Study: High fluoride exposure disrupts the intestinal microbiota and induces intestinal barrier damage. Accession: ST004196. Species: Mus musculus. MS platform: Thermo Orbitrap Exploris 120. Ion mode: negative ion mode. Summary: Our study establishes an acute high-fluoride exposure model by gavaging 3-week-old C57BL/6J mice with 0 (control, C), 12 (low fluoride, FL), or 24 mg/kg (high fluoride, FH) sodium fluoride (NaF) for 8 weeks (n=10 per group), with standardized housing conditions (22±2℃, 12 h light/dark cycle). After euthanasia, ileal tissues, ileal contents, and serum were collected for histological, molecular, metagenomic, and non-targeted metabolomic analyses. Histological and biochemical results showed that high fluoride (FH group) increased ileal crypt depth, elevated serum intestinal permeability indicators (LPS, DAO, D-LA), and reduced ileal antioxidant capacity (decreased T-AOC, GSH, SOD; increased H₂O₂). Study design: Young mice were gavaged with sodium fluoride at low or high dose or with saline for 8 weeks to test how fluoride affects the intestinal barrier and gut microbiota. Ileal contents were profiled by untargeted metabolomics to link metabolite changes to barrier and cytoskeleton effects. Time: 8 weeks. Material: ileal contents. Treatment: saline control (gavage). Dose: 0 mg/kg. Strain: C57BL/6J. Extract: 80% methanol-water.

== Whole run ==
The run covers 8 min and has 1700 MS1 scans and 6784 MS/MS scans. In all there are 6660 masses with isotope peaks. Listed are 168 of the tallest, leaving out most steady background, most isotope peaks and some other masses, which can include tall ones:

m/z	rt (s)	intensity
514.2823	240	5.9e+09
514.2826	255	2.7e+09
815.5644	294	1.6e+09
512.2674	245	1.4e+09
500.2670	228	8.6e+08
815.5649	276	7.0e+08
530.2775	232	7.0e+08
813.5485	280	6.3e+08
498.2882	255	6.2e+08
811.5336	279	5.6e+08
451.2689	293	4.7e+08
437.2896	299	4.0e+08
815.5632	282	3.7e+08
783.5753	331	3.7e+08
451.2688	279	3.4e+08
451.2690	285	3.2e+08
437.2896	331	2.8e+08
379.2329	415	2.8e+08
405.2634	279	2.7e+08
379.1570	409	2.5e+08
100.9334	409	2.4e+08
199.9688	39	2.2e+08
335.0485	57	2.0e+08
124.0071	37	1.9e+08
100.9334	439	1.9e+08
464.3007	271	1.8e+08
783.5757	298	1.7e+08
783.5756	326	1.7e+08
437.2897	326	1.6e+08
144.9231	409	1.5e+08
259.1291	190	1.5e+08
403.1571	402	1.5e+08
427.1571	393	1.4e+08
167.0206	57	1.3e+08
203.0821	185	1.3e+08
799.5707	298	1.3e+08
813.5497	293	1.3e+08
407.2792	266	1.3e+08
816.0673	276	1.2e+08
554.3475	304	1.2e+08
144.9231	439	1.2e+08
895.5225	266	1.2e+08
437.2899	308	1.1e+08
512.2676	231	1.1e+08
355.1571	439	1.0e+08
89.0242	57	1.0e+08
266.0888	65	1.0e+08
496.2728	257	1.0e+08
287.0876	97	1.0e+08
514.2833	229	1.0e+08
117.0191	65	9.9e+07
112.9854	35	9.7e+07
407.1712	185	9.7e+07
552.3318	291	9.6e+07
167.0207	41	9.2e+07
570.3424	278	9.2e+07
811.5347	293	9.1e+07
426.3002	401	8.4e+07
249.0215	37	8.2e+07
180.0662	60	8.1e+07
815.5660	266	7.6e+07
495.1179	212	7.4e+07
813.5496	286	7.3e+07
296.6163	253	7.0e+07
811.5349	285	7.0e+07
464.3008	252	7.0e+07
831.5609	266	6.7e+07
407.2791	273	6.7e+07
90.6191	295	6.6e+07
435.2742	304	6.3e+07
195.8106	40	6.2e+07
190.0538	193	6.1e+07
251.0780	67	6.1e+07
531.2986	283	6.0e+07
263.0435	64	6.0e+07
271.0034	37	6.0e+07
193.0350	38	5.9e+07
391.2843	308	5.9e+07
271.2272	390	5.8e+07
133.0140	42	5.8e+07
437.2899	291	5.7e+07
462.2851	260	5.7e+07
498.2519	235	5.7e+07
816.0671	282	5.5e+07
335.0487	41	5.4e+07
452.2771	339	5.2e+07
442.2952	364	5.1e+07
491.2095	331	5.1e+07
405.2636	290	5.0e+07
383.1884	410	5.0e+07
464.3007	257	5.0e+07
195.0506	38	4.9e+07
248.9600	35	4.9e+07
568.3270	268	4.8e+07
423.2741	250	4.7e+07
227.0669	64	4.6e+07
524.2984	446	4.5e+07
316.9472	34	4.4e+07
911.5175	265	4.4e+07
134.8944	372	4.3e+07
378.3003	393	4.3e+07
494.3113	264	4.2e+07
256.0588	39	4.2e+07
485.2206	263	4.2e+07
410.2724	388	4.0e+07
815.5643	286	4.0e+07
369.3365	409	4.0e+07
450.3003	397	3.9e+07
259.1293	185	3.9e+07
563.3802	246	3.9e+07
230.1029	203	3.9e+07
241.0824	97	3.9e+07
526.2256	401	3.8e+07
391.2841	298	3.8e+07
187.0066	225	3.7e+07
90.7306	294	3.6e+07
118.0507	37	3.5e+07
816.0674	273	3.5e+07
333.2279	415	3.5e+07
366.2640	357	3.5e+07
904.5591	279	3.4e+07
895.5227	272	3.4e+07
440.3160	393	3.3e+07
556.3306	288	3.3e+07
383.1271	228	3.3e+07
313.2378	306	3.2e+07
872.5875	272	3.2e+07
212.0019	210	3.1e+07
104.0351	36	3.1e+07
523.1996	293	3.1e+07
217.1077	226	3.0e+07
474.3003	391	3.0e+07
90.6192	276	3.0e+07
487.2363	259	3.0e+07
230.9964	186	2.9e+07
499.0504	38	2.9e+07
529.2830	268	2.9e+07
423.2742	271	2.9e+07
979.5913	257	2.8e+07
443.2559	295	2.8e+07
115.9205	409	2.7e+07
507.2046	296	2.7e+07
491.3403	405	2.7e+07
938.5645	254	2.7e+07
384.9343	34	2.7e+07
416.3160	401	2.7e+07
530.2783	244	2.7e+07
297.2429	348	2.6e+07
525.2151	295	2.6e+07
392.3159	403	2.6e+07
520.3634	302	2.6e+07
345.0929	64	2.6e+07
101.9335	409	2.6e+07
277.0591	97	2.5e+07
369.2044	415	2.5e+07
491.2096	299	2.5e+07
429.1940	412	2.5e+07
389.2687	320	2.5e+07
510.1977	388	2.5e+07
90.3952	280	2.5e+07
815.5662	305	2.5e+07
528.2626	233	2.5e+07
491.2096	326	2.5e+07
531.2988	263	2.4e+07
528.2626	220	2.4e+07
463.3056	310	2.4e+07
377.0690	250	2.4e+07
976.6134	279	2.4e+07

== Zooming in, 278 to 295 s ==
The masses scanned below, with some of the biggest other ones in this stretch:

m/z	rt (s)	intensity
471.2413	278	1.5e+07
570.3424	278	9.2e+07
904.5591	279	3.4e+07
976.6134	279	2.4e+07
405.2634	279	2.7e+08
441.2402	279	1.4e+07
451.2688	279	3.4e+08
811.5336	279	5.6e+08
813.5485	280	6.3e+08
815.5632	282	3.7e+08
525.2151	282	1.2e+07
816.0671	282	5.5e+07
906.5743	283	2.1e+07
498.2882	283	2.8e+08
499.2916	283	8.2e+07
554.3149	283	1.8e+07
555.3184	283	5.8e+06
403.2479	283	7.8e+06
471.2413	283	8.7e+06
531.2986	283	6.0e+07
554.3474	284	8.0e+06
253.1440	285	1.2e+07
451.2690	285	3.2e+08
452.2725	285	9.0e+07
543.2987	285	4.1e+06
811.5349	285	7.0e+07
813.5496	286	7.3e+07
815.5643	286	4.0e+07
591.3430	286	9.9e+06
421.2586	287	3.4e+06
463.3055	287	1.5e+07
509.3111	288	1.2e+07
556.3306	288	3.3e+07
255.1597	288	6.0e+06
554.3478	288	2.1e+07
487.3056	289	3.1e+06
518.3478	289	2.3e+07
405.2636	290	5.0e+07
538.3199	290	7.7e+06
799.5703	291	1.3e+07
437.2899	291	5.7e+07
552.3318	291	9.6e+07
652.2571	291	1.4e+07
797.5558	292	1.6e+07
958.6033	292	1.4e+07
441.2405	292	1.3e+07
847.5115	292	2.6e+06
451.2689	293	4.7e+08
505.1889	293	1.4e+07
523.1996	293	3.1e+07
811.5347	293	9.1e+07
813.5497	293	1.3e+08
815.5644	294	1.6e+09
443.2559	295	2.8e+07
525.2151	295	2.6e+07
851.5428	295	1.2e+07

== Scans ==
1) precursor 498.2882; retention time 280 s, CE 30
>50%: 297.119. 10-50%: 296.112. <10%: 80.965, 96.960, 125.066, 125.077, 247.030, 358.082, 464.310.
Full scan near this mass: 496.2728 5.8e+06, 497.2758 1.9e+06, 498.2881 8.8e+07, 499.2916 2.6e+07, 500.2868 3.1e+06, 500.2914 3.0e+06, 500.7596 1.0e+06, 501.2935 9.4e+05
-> Ion formula probably C26H44NO6S-. This scan alone may not settle the call.

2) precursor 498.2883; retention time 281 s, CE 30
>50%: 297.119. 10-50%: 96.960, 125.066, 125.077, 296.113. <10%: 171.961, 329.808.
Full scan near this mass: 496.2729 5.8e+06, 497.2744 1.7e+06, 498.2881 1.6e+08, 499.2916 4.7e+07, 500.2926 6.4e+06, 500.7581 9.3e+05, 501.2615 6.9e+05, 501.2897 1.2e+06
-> Ion formula probably C26H44NO6S-. This scan alone may not settle the call.

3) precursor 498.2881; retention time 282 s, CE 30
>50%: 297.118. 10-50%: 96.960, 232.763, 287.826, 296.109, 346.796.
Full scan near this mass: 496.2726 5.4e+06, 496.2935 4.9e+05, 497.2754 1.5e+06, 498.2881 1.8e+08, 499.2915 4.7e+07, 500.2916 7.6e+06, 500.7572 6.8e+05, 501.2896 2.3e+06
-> Ion formula probably C26H44NO6S-. This scan alone may not settle the call.

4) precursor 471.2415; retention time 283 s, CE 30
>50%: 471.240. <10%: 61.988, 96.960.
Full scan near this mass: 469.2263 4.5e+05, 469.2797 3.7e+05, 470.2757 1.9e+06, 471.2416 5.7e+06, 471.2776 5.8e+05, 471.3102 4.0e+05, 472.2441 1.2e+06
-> Ion formula probably C24H39O7S-.

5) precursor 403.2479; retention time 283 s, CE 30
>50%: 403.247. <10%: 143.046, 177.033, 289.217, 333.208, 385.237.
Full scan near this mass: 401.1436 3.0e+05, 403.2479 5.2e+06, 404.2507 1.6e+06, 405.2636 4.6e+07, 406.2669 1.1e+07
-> Likely formula C24H36O5 ([M-H]-, ion C24H35O5-). Estimated probability 0.83. Likely class: Steroids and steroid derivatives.
Chance of each structure for C24H36O5 [M-H]-:
  0.43 12alpha-hydroxy-3,7-diketocholanic acid, CC(CCC(=O)O)C1CCC2C3C(=O)CC4CC(=O)CCC4(C)C3CC(O)C12C
  0.04 CC(CCC(=O)O)C1CCC2C3C(=O)C(O)C4CC(=O)CCC4(C)C3CCC12C
  0.53 something else

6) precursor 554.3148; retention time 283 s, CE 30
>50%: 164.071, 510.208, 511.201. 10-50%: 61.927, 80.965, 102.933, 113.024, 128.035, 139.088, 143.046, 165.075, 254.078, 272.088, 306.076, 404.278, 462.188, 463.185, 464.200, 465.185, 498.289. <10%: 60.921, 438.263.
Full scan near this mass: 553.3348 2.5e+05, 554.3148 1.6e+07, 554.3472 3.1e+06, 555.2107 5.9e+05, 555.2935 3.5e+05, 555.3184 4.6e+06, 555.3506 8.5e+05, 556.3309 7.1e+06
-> Ion formula probably C29H48NO7S-. This scan alone may not settle the call. Some main peaks are unassigned, so the spectrum may be mixed.

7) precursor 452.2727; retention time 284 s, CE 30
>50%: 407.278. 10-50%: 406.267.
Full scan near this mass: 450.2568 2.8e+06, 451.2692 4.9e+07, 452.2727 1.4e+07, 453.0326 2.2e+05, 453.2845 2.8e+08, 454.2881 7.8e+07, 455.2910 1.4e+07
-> The ion is C25H39O7-. Estimated probability 0.98. Likely class: Steroids and steroid derivatives. The selected precursor is its M+1 isotope peak.

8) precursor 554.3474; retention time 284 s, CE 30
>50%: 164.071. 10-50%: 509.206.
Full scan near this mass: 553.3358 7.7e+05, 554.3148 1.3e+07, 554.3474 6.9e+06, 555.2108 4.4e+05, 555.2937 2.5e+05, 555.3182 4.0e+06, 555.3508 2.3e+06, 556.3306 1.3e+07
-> [M-H]- of C33H49NO6; a weak lead is Phe-CA, CC(CCC(=O)NC(Cc1ccccc1)C(=O)O)C1CCC2C3C(O)CC4CC(O)CCC4(C)C3CC(O)C12C or something close to it. Estimated probability 0.54. Likely class: Steroids and steroid derivatives. The spectrum may be mixed.
Chance of each structure for C33H49NO6 [M-H]-:
  0.13 Phe-CA, CC(CCC(=O)NC(Cc1ccccc1)C(=O)O)C1CCC2C3C(O)CC4CC(O)CCC4(C)C3CC(O)C12C
  0.11 CCOC(=O)c1ccc(NC(=O)CCC(C)C2CCC3C4C(O)CC5CC(O)CCC5(C)C4CC(O)C23C)cc1
  0.76 something else

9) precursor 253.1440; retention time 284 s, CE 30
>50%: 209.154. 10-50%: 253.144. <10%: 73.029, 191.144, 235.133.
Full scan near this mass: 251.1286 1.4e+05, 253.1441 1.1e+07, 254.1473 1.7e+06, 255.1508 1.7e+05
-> Likely formula C14H22O4 ([M-H]-, ion C14H21O4-). Estimated probability 0.99.
Chance of each structure for C14H22O4 [M-H]-:
  0.09 6-methyl-2-(4-methylpent-3-enyl)hept-2-enedioic acid, CC(C)=CCCC(=CCCC(C)C(=O)O)C(=O)O
  0.09 CC(=CCCC(C)C(=O)O)CCC=C(C)C(=O)O (in silico)
  0.04 2,4,7,9-tetramethyldeca-2,8-dienedioic acid, CC(=CC(C)CCC(C)C=C(C)C(=O)O)C(=O)O
  0.78 something else

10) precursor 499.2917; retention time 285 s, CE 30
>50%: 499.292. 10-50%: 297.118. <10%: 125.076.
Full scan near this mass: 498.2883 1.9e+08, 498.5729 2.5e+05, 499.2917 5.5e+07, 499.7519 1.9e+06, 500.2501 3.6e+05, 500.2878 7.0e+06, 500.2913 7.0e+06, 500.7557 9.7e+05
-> The ion is C26H43O9-. May be an in-source fragment. Estimated probability 0.92.

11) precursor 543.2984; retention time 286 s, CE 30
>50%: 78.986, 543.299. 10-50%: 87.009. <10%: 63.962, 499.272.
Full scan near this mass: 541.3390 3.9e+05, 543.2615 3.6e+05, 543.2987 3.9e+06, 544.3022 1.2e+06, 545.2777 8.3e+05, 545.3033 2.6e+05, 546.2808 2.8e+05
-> Formula only (level 4): C28H48O8S, [M-H]-.

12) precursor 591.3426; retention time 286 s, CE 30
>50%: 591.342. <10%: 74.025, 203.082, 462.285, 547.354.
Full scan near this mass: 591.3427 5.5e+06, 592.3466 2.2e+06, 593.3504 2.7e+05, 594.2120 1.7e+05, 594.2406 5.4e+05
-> Likely formula C35H48N2O6 ([M-H]-, ion C35H47N2O6-). Estimated probability 0.99. Likely class: Steroids and steroid derivatives.
Chance of each structure for C35H48N2O6 [M-H]-:
  0.10 CC(CCC(=O)NC(Cc1c[nH]c2ccccc12)C(=O)O)C1CCC2C3C(O)CC4CC(O)CCC4(C)C3CC(=O)C12C (in silico)
  0.03 CC(CCC(=O)NC(Cc1c[nH]c2ccccc12)C(=O)O)C1CCC2C3C(=O)C(O)C4CC(O)CCC4(C)C3CCC12C (in silico)
  0.87 something else

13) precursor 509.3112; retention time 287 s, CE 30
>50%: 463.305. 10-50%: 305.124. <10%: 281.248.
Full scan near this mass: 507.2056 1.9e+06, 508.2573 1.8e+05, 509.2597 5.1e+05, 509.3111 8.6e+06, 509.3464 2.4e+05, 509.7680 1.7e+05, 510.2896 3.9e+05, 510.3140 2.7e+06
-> The ion is C28H45O8-. Estimated probability 0.99. Likely class: Steroids and steroid derivatives.

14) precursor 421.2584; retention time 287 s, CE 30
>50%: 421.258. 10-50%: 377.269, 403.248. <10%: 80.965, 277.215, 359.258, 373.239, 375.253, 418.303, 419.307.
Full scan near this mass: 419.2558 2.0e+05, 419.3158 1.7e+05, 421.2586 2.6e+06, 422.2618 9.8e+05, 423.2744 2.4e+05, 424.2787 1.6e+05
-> The ion is C24H37O6-. Estimated probability 0.99.

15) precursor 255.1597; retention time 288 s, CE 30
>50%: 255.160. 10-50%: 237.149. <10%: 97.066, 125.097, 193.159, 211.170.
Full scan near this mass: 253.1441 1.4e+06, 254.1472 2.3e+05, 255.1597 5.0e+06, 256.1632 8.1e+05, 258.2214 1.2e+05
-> The ion is C14H23O4-. Estimated probability 1.00. Likely class: Fatty Acyls.

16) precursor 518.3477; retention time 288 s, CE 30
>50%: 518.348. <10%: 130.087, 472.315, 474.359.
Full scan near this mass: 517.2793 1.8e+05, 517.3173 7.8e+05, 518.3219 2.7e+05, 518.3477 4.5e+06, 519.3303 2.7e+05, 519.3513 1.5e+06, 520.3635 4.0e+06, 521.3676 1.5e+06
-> Likely formula C30H49NO6 ([M-H]-, ion C30H48NO6-). Estimated probability 0.98. Likely class: Steroids and steroid derivatives.

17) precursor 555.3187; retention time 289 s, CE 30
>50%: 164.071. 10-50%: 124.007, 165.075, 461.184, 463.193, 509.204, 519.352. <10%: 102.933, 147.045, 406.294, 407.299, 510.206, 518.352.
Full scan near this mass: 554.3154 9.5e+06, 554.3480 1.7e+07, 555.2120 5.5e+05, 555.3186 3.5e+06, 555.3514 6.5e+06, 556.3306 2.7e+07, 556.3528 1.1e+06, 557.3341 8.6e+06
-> Ion formula probably C29H48NO7S-. The selected precursor is its M+1 isotope peak. Estimated probability 0.51. The spectrum may be mixed.

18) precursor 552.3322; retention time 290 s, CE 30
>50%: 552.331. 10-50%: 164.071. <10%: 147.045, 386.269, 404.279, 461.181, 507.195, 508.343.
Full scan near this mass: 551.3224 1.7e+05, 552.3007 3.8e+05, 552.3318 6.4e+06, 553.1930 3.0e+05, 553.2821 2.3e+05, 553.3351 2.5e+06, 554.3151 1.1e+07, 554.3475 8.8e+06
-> The ion is C33H46NO6-. Estimated probability 1.00. Likely class: Steroids and steroid derivatives.

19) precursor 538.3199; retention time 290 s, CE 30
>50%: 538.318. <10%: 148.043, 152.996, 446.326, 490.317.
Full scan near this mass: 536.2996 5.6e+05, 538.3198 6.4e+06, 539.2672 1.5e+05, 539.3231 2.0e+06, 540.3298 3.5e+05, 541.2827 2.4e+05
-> The ion is C29H48NO6S-. Estimated probability 0.98. Likely class: Steroids and steroid derivatives.

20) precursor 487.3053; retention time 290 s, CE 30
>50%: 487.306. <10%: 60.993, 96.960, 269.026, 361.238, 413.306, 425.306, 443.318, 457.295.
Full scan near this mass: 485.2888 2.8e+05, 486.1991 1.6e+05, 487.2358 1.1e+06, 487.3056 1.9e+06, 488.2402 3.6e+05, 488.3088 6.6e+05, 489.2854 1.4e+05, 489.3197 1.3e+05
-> The ion is C29H43O6-. Estimated probability 0.99.

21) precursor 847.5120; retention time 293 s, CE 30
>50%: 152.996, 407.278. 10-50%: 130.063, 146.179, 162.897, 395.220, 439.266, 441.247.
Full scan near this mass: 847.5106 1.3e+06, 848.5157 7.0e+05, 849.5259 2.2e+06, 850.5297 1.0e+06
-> The ion is C48H76ClO10-. Another ion of the same compound would help confirm this. Estimated probability 0.92.

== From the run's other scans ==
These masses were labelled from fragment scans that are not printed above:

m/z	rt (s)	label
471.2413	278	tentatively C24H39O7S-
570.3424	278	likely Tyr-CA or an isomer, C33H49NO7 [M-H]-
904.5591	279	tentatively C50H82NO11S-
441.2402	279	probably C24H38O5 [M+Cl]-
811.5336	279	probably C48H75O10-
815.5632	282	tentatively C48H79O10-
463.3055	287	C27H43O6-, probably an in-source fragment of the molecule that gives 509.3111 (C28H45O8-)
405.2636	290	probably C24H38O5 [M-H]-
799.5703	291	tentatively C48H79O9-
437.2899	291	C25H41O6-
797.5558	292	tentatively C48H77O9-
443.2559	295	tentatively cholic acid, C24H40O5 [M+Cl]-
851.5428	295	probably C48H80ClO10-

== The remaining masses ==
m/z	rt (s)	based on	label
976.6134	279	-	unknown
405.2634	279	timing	probably [M-H]- of the molecule that gives 441.2402 (C24H38O5)
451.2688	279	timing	probably [M+HCOO]- of the molecule that gives 441.2402 (C24H38O5)
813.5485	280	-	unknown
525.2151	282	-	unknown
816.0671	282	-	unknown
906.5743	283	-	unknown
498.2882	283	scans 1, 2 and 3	tentatively C26H44NO6S-
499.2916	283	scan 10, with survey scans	probably an isotope peak of 498.2882, and not the ion that its scan alone suggests
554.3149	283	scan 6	tentatively C29H48NO7S- (the spectrum may be mixed)
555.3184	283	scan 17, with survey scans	probably an isotope peak of 554.3149
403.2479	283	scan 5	probably C24H36O5 [M-H]-
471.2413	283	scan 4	tentatively C24H39O7S-
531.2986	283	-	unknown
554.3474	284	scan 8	tentatively Phe-CA or an isomer, C33H49NO6 [M-H]- (the spectrum may be mixed)
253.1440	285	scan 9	probably C14H22O4 [M-H]-
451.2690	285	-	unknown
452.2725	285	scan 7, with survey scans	probably an isotope peak of 451.2690
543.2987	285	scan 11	probably C28H48O8S [M-H]-
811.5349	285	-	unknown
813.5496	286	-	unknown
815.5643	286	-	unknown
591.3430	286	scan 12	probably C35H48N2O6 [M-H]-
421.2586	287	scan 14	C24H37O6-
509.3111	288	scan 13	C28H45O8-
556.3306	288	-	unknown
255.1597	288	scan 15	C14H23O4-
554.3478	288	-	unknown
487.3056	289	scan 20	C29H43O6-
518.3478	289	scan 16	probably C30H49NO6 [M-H]-
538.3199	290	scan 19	C29H48NO6S-
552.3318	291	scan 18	C33H46NO6-
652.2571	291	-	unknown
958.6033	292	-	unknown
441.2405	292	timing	probably [M+Cl]- of the molecule that gives 405.2636 (C24H38O5)
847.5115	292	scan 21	probably C48H76ClO10-
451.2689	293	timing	probably [M+HCOO]- of the molecule that gives 405.2636 (C24H38O5)
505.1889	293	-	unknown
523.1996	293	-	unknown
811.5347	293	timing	probably [2M-H]- of the molecule that gives 405.2636 (C24H38O5)
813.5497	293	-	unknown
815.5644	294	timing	probably [2M-H]- of the molecule that gives 443.2559 (tentatively cholic acid)
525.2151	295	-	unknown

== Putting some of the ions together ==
- At 279 s, 3 masses probably come from one molecule, C24H38O5: 441.2402 [M+Cl]-, 405.2634 [M-H]- and 451.2688 [M+HCOO]-.
- At 290 s, 4 masses probably come from one molecule, C24H38O5: 405.2636 [M-H]-, 451.2689 [M+HCOO]-, 441.2405 [M+Cl]- and 811.5347 [2M-H]-.
- At 295 s, 2 masses probably come from one molecule, tentatively cholic acid (C24H40O5): 443.2559 [M+Cl]- and 815.5644 [2M-H]-.